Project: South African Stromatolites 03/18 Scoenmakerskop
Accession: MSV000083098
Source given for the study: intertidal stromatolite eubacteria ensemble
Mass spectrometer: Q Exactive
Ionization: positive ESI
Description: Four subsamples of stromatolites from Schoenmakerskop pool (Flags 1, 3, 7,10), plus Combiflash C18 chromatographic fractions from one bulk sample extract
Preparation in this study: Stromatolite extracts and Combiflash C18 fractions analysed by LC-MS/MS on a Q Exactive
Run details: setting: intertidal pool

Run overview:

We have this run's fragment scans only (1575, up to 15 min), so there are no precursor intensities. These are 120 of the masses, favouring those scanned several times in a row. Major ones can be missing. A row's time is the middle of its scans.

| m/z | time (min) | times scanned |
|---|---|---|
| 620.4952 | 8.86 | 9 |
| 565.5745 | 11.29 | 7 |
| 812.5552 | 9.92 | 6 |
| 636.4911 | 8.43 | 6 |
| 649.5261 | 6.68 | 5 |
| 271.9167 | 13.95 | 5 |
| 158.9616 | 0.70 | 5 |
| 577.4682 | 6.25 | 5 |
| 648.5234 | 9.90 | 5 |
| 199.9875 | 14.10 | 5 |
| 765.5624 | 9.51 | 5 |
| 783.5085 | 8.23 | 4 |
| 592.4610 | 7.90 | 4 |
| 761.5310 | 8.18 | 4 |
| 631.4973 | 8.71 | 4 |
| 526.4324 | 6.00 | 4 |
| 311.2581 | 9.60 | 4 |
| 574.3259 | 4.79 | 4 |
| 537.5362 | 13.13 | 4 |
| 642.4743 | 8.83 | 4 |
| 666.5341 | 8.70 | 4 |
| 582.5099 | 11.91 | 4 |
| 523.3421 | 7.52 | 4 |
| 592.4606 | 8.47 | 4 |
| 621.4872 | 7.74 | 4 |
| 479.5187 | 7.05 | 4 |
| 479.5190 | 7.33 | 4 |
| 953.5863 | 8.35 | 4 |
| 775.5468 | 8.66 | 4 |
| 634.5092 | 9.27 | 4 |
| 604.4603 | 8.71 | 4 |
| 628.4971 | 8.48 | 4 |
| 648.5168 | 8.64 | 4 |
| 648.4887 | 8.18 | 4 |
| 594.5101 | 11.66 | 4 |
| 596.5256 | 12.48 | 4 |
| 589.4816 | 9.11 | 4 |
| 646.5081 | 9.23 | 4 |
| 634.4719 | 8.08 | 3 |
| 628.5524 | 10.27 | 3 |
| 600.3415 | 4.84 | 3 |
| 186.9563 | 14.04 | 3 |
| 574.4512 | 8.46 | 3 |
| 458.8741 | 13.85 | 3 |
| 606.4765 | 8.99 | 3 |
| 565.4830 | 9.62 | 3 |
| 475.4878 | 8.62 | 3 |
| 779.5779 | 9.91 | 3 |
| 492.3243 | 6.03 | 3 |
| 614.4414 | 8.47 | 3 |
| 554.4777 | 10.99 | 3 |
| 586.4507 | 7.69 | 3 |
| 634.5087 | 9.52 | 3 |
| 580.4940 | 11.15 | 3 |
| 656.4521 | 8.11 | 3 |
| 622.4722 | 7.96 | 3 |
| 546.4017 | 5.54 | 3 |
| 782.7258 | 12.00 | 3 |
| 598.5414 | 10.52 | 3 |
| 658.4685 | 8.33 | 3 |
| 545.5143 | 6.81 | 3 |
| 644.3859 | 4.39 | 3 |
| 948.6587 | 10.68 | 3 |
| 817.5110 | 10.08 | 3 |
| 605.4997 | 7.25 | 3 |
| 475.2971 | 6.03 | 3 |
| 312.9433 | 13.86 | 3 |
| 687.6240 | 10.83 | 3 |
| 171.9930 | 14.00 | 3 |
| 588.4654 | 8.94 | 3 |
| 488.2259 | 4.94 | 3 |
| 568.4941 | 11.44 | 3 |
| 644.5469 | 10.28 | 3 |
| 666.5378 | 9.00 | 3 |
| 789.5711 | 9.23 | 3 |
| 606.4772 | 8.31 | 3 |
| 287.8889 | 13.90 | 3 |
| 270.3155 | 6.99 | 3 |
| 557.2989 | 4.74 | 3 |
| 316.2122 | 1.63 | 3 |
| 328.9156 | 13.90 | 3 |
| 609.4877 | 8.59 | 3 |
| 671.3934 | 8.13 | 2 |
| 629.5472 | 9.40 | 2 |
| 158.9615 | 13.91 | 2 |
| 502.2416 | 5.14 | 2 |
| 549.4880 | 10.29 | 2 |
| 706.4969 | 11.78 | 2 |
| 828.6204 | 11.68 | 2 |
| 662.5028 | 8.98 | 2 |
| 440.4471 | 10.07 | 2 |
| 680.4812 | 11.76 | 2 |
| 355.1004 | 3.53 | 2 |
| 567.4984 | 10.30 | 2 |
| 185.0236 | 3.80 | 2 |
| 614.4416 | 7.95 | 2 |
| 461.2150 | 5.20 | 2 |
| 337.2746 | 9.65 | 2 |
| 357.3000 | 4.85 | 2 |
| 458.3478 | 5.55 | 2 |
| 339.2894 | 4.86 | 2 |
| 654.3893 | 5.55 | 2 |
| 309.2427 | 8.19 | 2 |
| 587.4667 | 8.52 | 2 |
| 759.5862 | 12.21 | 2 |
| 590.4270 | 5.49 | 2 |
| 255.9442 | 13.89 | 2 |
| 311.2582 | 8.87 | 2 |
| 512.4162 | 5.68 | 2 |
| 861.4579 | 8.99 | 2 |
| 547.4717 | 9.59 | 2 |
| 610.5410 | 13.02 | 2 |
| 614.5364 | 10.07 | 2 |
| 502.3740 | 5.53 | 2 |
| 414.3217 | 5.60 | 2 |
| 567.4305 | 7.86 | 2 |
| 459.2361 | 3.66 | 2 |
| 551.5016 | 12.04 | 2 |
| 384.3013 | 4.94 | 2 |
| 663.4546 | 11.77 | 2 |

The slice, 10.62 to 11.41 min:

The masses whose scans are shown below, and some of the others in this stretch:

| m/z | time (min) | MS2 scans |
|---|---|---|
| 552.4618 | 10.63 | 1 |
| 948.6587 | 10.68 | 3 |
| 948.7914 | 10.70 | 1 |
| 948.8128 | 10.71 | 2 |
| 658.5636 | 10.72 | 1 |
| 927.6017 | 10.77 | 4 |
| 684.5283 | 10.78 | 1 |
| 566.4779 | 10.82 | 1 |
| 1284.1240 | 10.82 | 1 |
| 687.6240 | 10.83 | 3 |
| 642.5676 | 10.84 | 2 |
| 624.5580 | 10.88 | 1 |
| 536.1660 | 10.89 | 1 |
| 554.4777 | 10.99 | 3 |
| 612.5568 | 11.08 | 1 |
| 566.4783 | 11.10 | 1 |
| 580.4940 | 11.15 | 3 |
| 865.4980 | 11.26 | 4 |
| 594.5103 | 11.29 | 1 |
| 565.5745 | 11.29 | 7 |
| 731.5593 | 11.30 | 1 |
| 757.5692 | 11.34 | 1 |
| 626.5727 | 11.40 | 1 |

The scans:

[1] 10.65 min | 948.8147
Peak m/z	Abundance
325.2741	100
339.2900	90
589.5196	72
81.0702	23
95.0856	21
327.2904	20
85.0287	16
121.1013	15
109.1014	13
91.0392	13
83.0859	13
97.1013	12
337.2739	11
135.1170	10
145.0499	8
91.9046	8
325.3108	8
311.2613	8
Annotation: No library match. No formula scored well. By mass alone: 145.0499 C6H9O4+, 135.1170 C10H15+, 109.1014 C8H13+, 97.1013 C7H13+, 95.0856 C7H11+, 91.0392 C3H7O3+, 85.0287 C4H5O2+, 83.0859 C6H11+, 81.0702 C6H9+.

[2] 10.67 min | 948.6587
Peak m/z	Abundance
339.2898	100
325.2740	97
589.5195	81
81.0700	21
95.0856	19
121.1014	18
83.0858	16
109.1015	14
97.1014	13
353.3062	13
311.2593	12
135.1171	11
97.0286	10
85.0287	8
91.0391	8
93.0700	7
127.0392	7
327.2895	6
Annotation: Lipid: DGDG 17:1_18:1 (C50H90O15, [M+NH4]+). Chain lengths come from the fragments; sn-positions and double-bond positions are open.
Assigned peaks:
- 589.5195 = C38H69O4+
- 353.3062 = C22H41O3+
- 339.2898 = C21H39O3+
- 327.2895 = C20H39O3+
- 325.2740 = C20H37O3+
- 311.2593 = C19H35O3+
- 135.1171 = C10H15+
- 127.0392 = C6H7O3+
- 109.1015 = C8H13+
- 97.1014 = C7H13+
- 97.0286 = C5H5O2+
- 95.0856 = C7H11+
- 93.0700 = C7H9+
- 91.0391 = C3H7O3+
- 85.0287 = C4H5O2+
- 83.0858 = C6H11+
- 81.0700 = C6H9+

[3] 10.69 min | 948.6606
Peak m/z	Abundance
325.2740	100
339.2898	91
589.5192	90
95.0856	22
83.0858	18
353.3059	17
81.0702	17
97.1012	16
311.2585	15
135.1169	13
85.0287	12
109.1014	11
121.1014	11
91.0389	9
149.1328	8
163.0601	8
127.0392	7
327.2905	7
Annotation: digalactosyldiacylglycerol; DGDG 17:1_18:1; C50H90O15; [M+NH4]+.
Assigned peaks:
- 589.5192 = C38H69O4+
- 353.3059 = C22H41O3+
- 339.2898 = C21H39O3+
- 327.2905 = C20H39O3+
- 325.2740 = C20H37O3+
- 311.2585 = C19H35O3+
- 163.0601 = C6H11O5+
- 149.1328 = C11H17+
- 135.1169 = C10H15+
- 127.0392 = C6H7O3+
- 109.1014 = C8H13+
- 97.1012 = C7H13+
- 95.0856 = C7H11+
- 91.0389 = C3H7O3+
- 85.0287 = C4H5O2+
- 83.0858 = C6H11+
- 81.0702 = C6H9+

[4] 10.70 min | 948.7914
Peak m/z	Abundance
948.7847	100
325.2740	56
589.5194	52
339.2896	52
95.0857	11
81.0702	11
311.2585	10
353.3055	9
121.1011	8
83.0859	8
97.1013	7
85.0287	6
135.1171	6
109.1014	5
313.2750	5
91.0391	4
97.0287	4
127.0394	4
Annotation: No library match. No formula scored well. By mass alone: 135.1171 C10H15+, 127.0394 C6H7O3+, 109.1014 C8H13+, 97.1013 C7H13+, 97.0287 C5H5O2+, 95.0857 C7H11+, 91.0391 C3H7O3+, 85.0287 C4H5O2+, 83.0859 C6H11+, 81.0702 C6H9+.

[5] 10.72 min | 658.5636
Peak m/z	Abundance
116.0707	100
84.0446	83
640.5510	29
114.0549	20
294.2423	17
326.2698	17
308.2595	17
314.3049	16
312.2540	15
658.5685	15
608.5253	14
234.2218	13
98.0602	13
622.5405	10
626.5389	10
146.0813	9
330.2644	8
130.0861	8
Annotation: Ion formula probably C38H76NO7+.
Assigned peaks:
- 658.5685 = C38H76NO7+ precursor
- 640.5510 = C38H74NO6+
- 622.5405 = C38H72NO5+
- 608.5253 = C37H70NO5+
- 330.2644 = C18H36NO4+
- 326.2698 = C19H36NO3+
- 314.3049 = C19H40NO2+
- 312.2540 = C18H34NO3+
- 308.2595 = C19H34NO2+
- 294.2423 = C18H32NO2+
- 234.2218 = C16H28N+
- 146.0813 = C6H12NO3+
- 130.0861 = C6H12NO2+
- 116.0707 = C5H10NO2+
- 114.0549 = C5H8NO2+
- 98.0602 = C5H8NO+
- 84.0446 = C4H6NO+

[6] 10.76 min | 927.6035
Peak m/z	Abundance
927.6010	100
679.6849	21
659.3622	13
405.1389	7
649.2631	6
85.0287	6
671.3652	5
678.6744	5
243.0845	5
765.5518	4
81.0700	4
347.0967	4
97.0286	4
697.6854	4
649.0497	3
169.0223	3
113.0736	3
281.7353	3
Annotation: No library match. No formula scored well. Precursor loses C6H10O5 to 765.5518. By mass alone: 97.0286 C5H5O2+, 85.0287 C4H5O2+, 81.0700 C6H9+.

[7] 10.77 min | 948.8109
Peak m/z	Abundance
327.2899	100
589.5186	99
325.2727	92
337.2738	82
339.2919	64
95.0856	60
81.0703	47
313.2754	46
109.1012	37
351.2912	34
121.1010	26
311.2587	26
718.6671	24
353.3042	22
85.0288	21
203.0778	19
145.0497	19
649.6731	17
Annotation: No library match. No formula scored well. By mass alone: 145.0497 C6H9O4+, 109.1012 C8H13+, 95.0856 C7H11+, 85.0288 C4H5O2+, 81.0703 C6H9+.

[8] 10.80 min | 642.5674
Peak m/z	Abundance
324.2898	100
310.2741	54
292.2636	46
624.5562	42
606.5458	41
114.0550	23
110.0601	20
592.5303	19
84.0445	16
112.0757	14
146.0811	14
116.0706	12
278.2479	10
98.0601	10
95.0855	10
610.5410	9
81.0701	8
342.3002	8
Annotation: The ion is C38H76NO6+.
Assigned peaks:
- 624.5562 = C38H74NO5+
- 610.5410 = C37H72NO5+
- 606.5458 = C38H72NO4+
- 592.5303 = C37H70NO4+
- 342.3002 = C20H40NO3+
- 324.2898 = C20H38NO2+
- 310.2741 = C19H36NO2+
- 292.2636 = C19H34NO+
- 278.2479 = C18H32NO+
- 146.0811 = C6H12NO3+
- 116.0706 = C5H10NO2+
- 114.0550 = C5H8NO2+
- 112.0757 = C6H10NO+
- 110.0601 = C6H8NO+
- 98.0601 = C5H8NO+
- 95.0855 = C7H11+
- 84.0445 = C4H6NO+
- 81.0701 = C6H9+

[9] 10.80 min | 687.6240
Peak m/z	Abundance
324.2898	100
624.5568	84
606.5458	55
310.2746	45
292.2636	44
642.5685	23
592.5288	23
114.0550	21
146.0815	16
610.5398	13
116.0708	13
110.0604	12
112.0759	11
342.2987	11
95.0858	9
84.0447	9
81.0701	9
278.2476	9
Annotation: C40H83N2O6+; most likely C40H79NO6 as [M+NH4]+. No structure assigned.
Assigned peaks:
- 642.5685 = C38H76NO6+
- 624.5568 = C38H74NO5+
- 610.5398 = C37H72NO5+
- 606.5458 = C38H72NO4+
- 592.5288 = C37H70NO4+
- 324.2898 = C20H38NO2+
- 310.2746 = C19H36NO2+
- 292.2636 = C19H34NO+
- 278.2476 = C18H32NO+
- 146.0815 = C6H12NO3+
- 116.0708 = C5H10NO2+
- 114.0550 = C5H8NO2+
- 112.0759 = C6H10NO+
- 110.0604 = C6H8NO+
- 95.0858 = C7H11+
- 84.0447 = C4H6NO+
- 81.0701 = C6H9+

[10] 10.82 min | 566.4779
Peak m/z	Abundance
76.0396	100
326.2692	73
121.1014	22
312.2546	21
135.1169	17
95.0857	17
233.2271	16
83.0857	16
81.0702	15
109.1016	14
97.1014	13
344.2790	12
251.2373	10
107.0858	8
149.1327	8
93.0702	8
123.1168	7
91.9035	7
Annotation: The ion is C34H64NO5+. Likely class: Carboxylic acids and derivatives.
Assigned peaks:
- 344.2790 = C19H38NO4+
- 326.2692 = C19H36NO3+
- 312.2546 = C18H34NO3+
- 251.2373 = C17H31O+
- 233.2271 = C17H29+
- 149.1327 = C11H17+
- 135.1169 = C10H15+
- 109.1016 = C8H13+
- 107.0858 = C8H11+
- 97.1014 = C7H13+
- 95.0857 = C7H11+
- 93.0702 = C7H9+
- 83.0857 = C6H11+
- 81.0702 = C6H9+
- 76.0396 = C2H6NO2+

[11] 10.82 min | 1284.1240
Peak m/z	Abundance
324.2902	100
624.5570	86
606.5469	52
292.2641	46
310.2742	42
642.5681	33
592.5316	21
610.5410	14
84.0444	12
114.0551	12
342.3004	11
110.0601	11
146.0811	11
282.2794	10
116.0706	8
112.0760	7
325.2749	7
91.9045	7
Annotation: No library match. No formula scored well. By mass alone: 146.0811 C6H12NO3+, 116.0706 C5H10NO2+, 114.0551 C5H8NO2+, 112.0760 C6H10NO+, 110.0601 C6H8NO+, 84.0444 C4H6NO+.

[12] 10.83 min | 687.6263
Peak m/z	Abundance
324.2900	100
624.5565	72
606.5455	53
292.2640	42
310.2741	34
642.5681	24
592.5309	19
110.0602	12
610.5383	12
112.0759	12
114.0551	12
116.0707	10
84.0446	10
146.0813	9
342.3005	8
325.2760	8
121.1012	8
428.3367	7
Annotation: C40H83N2O6+; most likely C40H79NO6 as [M+NH4]+. No structure assigned.
Assigned peaks:
- 642.5681 = C38H76NO6+
- 624.5565 = C38H74NO5+
- 606.5455 = C38H72NO4+
- 592.5309 = C37H70NO4+
- 342.3005 = C20H40NO3+
- 324.2900 = C20H38NO2+
- 310.2741 = C19H36NO2+
- 292.2640 = C19H34NO+
- 146.0813 = C6H12NO3+
- 116.0707 = C5H10NO2+
- 114.0551 = C5H8NO2+
- 112.0759 = C6H10NO+
- 110.0602 = C6H8NO+
- 84.0446 = C4H6NO+

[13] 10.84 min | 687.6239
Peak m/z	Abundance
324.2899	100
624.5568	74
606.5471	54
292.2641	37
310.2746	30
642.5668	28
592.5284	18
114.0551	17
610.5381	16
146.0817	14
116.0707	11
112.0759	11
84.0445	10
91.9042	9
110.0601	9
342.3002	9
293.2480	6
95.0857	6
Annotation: C40H83N2O6+; most likely C40H79NO6 as [M+NH4]+. No structure assigned.
Assigned peaks:
- 642.5668 = C38H76NO6+
- 624.5568 = C38H74NO5+
- 606.5471 = C38H72NO4+
- 592.5284 = C37H70NO4+
- 342.3002 = C20H40NO3+
- 324.2899 = C20H38NO2+
- 310.2746 = C19H36NO2+
- 293.2480 = C19H33O2+
- 292.2641 = C19H34NO+
- 146.0817 = C6H12NO3+
- 116.0707 = C5H10NO2+
- 114.0551 = C5H8NO2+
- 112.0759 = C6H10NO+
- 110.0601 = C6H8NO+
- 95.0857 = C7H11+
- 84.0445 = C4H6NO+

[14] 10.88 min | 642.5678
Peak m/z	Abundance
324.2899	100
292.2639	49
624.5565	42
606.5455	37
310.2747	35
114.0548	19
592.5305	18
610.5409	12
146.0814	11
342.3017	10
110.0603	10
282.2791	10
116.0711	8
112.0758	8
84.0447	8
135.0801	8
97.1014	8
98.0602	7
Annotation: The ion is C38H76NO6+.
Assigned peaks:
- 624.5565 = C38H74NO5+
- 610.5409 = C37H72NO5+
- 606.5455 = C38H72NO4+
- 592.5305 = C37H70NO4+
- 342.3017 = C20H40NO3+
- 324.2899 = C20H38NO2+
- 310.2747 = C19H36NO2+
- 292.2639 = C19H34NO+
- 282.2791 = C18H36NO+
- 146.0814 = C6H12NO3+
- 135.0801 = C9H11O+
- 116.0711 = C5H10NO2+
- 114.0548 = C5H8NO2+
- 112.0758 = C6H10NO+
- 110.0603 = C6H8NO+
- 98.0602 = C5H8NO+
- 97.1014 = C7H13+
- 84.0447 = C4H6NO+

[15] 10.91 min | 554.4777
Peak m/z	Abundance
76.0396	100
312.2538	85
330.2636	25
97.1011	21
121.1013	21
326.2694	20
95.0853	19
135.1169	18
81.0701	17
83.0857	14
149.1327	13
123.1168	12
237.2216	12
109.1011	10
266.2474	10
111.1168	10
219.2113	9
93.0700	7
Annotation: The ion is C33H64NO5+.
Assigned peaks:
- 330.2636 = C18H36NO4+
- 326.2694 = C19H36NO3+
- 312.2538 = C18H34NO3+
- 266.2474 = C17H32NO+
- 237.2216 = C16H29O+
- 219.2113 = C16H27+
- 149.1327 = C11H17+
- 135.1169 = C10H15+
- 111.1168 = C8H15+
- 109.1011 = C8H13+
- 97.1011 = C7H13+
- 95.0853 = C7H11+
- 93.0700 = C7H9+
- 83.0857 = C6H11+
- 81.0701 = C6H9+
- 76.0396 = C2H6NO2+

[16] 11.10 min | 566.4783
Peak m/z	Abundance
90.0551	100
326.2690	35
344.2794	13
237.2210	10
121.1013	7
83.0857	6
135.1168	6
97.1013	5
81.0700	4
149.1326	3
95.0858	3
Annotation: C34H64NO5+; most likely C34H63NO5 as [M+H]+. No structure assigned.
Assigned peaks:
- 344.2794 = C19H38NO4+
- 326.2690 = C19H36NO3+
- 237.2210 = C16H29O+
- 135.1168 = C10H15+
- 97.1013 = C7H13+
- 90.0551 = C3H8NO2+
- 83.0857 = C6H11+
Chance of each structure for C34H63NO5 [M+H]+:
- COC(=O)CNC(=O)CC(CCCCCCCCCCC(C)C)OC(=O)CCC=CCCCCCCCC(C)C (in silico): 0.14
- none of these: 0.86

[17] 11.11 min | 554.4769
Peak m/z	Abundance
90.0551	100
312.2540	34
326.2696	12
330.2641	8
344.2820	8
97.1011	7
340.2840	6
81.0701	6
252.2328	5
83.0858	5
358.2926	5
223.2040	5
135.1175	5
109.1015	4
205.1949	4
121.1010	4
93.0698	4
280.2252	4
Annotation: C33H64NO5+; most likely C33H63NO5 as [M+H]+. No structure assigned. Likely class: Carboxylic acids and derivatives.
Assigned peaks:
- 340.2840 = C20H38NO3+
- 330.2641 = C18H36NO4+
- 326.2696 = C19H36NO3+
- 312.2540 = C18H34NO3+
- 252.2328 = C16H30NO+
- 205.1949 = C15H25+
- 135.1175 = C10H15+
- 109.1015 = C8H13+
- 97.1011 = C7H13+
- 93.0698 = C7H9+
- 90.0551 = C3H8NO2+
- 83.0858 = C6H11+
- 81.0701 = C6H9+
Chance of each structure for C33H63NO5 [M+H]+:
- COC(=O)CNC(=O)CC(CCCCCCCCCC(C)C)OC(=O)CCCCCCCCCCCC(C)C (in silico): 0.21
- none of these: 0.79

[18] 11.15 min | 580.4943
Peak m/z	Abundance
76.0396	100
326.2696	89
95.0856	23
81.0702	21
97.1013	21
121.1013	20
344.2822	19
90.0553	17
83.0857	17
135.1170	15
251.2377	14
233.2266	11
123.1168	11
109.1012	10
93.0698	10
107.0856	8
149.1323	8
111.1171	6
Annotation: The ion is C35H66NO5+. Likely class: Carboxylic acids and derivatives.
Assigned peaks:
- 326.2696 = C19H36NO3+
- 251.2377 = C17H31O+
- 233.2266 = C17H29+
- 149.1323 = C11H17+
- 135.1170 = C10H15+
- 111.1171 = C8H15+
- 109.1012 = C8H13+
- 107.0856 = C8H11+
- 97.1013 = C7H13+
- 95.0856 = C7H11+
- 93.0698 = C7H9+
- 90.0553 = C3H8NO2+
- 83.0857 = C6H11+
- 81.0702 = C6H9+
- 76.0396 = C2H6NO2+

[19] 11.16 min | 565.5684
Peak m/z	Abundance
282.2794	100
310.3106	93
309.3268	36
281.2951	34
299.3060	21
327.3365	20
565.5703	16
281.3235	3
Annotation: [M+H]+ of C36H72N2O2; probably N-[2-(hexadecanoylamino)ethyl]octadecanamide, CCCCCCCCCCCCCCCCCC(=O)NCCNC(=O)CCCCCCCCCCCCCCC or a near isomer. Likely class: Fatty Acyls.
Assigned peaks:
- 565.5703 = C36H73N2O2+ precursor
- 327.3365 = C20H43N2O+
- 310.3106 = C20H40NO+
- 309.3268 = C20H41N2+
- 299.3060 = C18H39N2O+
- 282.2794 = C18H36NO+
- 281.2951 = C18H37N2+

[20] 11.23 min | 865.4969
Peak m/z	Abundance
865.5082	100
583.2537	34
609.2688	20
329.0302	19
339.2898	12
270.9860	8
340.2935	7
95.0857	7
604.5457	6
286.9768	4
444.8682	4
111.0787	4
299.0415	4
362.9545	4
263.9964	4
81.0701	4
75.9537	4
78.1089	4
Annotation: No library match. No formula scored well. By mass alone: 95.0857 C7H11+, 81.0701 C6H9+.

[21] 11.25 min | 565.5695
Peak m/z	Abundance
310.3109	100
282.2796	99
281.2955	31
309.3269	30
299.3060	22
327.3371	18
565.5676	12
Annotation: [M+H]+ of C36H72N2O2; probably N-[2-(hexadecanoylamino)ethyl]octadecanamide, CCCCCCCCCCCCCCCCCC(=O)NCCNC(=O)CCCCCCCCCCCCCCC or a near isomer.
Assigned peaks:
- 565.5676 = C36H73N2O2+ precursor
- 327.3371 = C20H43N2O+
- 310.3109 = C20H40NO+
- 309.3269 = C20H41N2+
- 299.3060 = C18H39N2O+
- 282.2796 = C18H36NO+
- 281.2955 = C18H37N2+

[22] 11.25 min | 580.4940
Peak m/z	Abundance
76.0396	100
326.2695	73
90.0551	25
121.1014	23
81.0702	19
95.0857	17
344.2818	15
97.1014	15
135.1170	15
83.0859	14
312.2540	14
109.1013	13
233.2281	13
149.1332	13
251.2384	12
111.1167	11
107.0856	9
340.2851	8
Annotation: C35H66NO5+; most likely C35H65NO5 as [M+H]+. No structure assigned.
Assigned peaks:
- 340.2851 = C20H38NO3+
- 326.2695 = C19H36NO3+
- 312.2540 = C18H34NO3+
- 149.1332 = C11H17+
- 135.1170 = C10H15+
- 111.1167 = C8H15+
- 109.1013 = C8H13+
- 107.0856 = C8H11+
- 97.1014 = C7H13+
- 95.0857 = C7H11+
- 90.0551 = C3H8NO2+
- 83.0859 = C6H11+
- 81.0702 = C6H9+
- 76.0396 = C2H6NO2+

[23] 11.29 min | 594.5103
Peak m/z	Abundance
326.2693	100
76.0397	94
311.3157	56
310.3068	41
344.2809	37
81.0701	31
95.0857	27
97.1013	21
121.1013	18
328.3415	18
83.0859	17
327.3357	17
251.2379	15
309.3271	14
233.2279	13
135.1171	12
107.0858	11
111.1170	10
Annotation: C36H68NO5+; most likely C36H67NO5 as [M+H]+. No structure assigned.
Assigned peaks:
- 344.2809 = C19H38NO4+
- 326.2693 = C19H36NO3+
- 251.2379 = C17H31O+
- 135.1171 = C10H15+
- 111.1170 = C8H15+
- 107.0858 = C8H11+
- 97.1013 = C7H13+
- 95.0857 = C7H11+
- 83.0859 = C6H11+
- 81.0701 = C6H9+
- 76.0397 = C2H6NO2+

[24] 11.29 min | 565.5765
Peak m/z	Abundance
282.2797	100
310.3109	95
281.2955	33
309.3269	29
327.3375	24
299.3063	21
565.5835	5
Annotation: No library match. Candidate ion formulas, none certain: C35H73N4O+ 0.25.

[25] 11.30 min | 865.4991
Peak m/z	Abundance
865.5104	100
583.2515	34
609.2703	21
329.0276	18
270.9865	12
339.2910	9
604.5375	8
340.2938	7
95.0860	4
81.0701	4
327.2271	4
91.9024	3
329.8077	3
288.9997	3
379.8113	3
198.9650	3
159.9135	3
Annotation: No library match. No formula scored well. By mass alone: 95.0860 C7H11+, 81.0701 C6H9+.

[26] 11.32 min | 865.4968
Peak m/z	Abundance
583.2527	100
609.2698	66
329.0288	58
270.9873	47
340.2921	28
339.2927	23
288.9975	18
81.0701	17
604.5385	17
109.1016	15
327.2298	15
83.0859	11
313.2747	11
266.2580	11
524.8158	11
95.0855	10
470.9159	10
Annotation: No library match. No formula scored well. By mass alone: 109.1016 C8H13+, 95.0855 C7H11+, 83.0859 C6H11+, 81.0701 C6H9+.

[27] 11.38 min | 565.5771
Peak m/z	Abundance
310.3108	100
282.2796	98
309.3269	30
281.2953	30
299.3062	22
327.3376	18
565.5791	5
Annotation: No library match. Candidate ion formulas, none certain: C35H73N4O+ 0.31.

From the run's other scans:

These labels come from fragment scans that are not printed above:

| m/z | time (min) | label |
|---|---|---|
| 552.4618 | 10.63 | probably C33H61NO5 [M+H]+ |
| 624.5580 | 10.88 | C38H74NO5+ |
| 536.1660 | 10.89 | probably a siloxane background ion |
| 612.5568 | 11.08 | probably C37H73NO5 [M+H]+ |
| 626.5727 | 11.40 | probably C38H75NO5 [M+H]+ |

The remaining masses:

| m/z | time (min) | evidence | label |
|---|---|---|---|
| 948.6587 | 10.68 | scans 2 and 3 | DGDG 17:1_18:1, C50H90O15 [M+NH4]+ |
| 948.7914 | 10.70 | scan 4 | not assigned |
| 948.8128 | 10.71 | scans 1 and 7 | not assigned |
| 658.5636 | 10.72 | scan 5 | tentatively C38H76NO7+ |
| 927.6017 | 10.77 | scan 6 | not assigned |
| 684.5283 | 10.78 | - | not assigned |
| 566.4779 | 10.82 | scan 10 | C34H64NO5+ |
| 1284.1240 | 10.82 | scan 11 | not assigned |
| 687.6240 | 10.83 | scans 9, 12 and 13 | probably C40H79NO6 [M+NH4]+ |
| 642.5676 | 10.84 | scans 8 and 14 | C38H76NO6+ |
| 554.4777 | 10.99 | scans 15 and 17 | probably C33H63NO5 [M+H]+ |
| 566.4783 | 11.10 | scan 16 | probably C34H63NO5 [M+H]+ |
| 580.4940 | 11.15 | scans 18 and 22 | probably C35H65NO5 [M+H]+ |
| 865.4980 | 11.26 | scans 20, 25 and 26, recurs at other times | not assigned (perhaps background, or a peak's tail) |
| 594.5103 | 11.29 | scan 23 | probably C36H67NO5 [M+H]+ |
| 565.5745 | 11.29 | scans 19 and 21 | likely N-[2-(hexadecanoylamino)ethyl]octadecanamide or an isomer, C36H72N2O2 [M+H]+, usually a lab contaminant |
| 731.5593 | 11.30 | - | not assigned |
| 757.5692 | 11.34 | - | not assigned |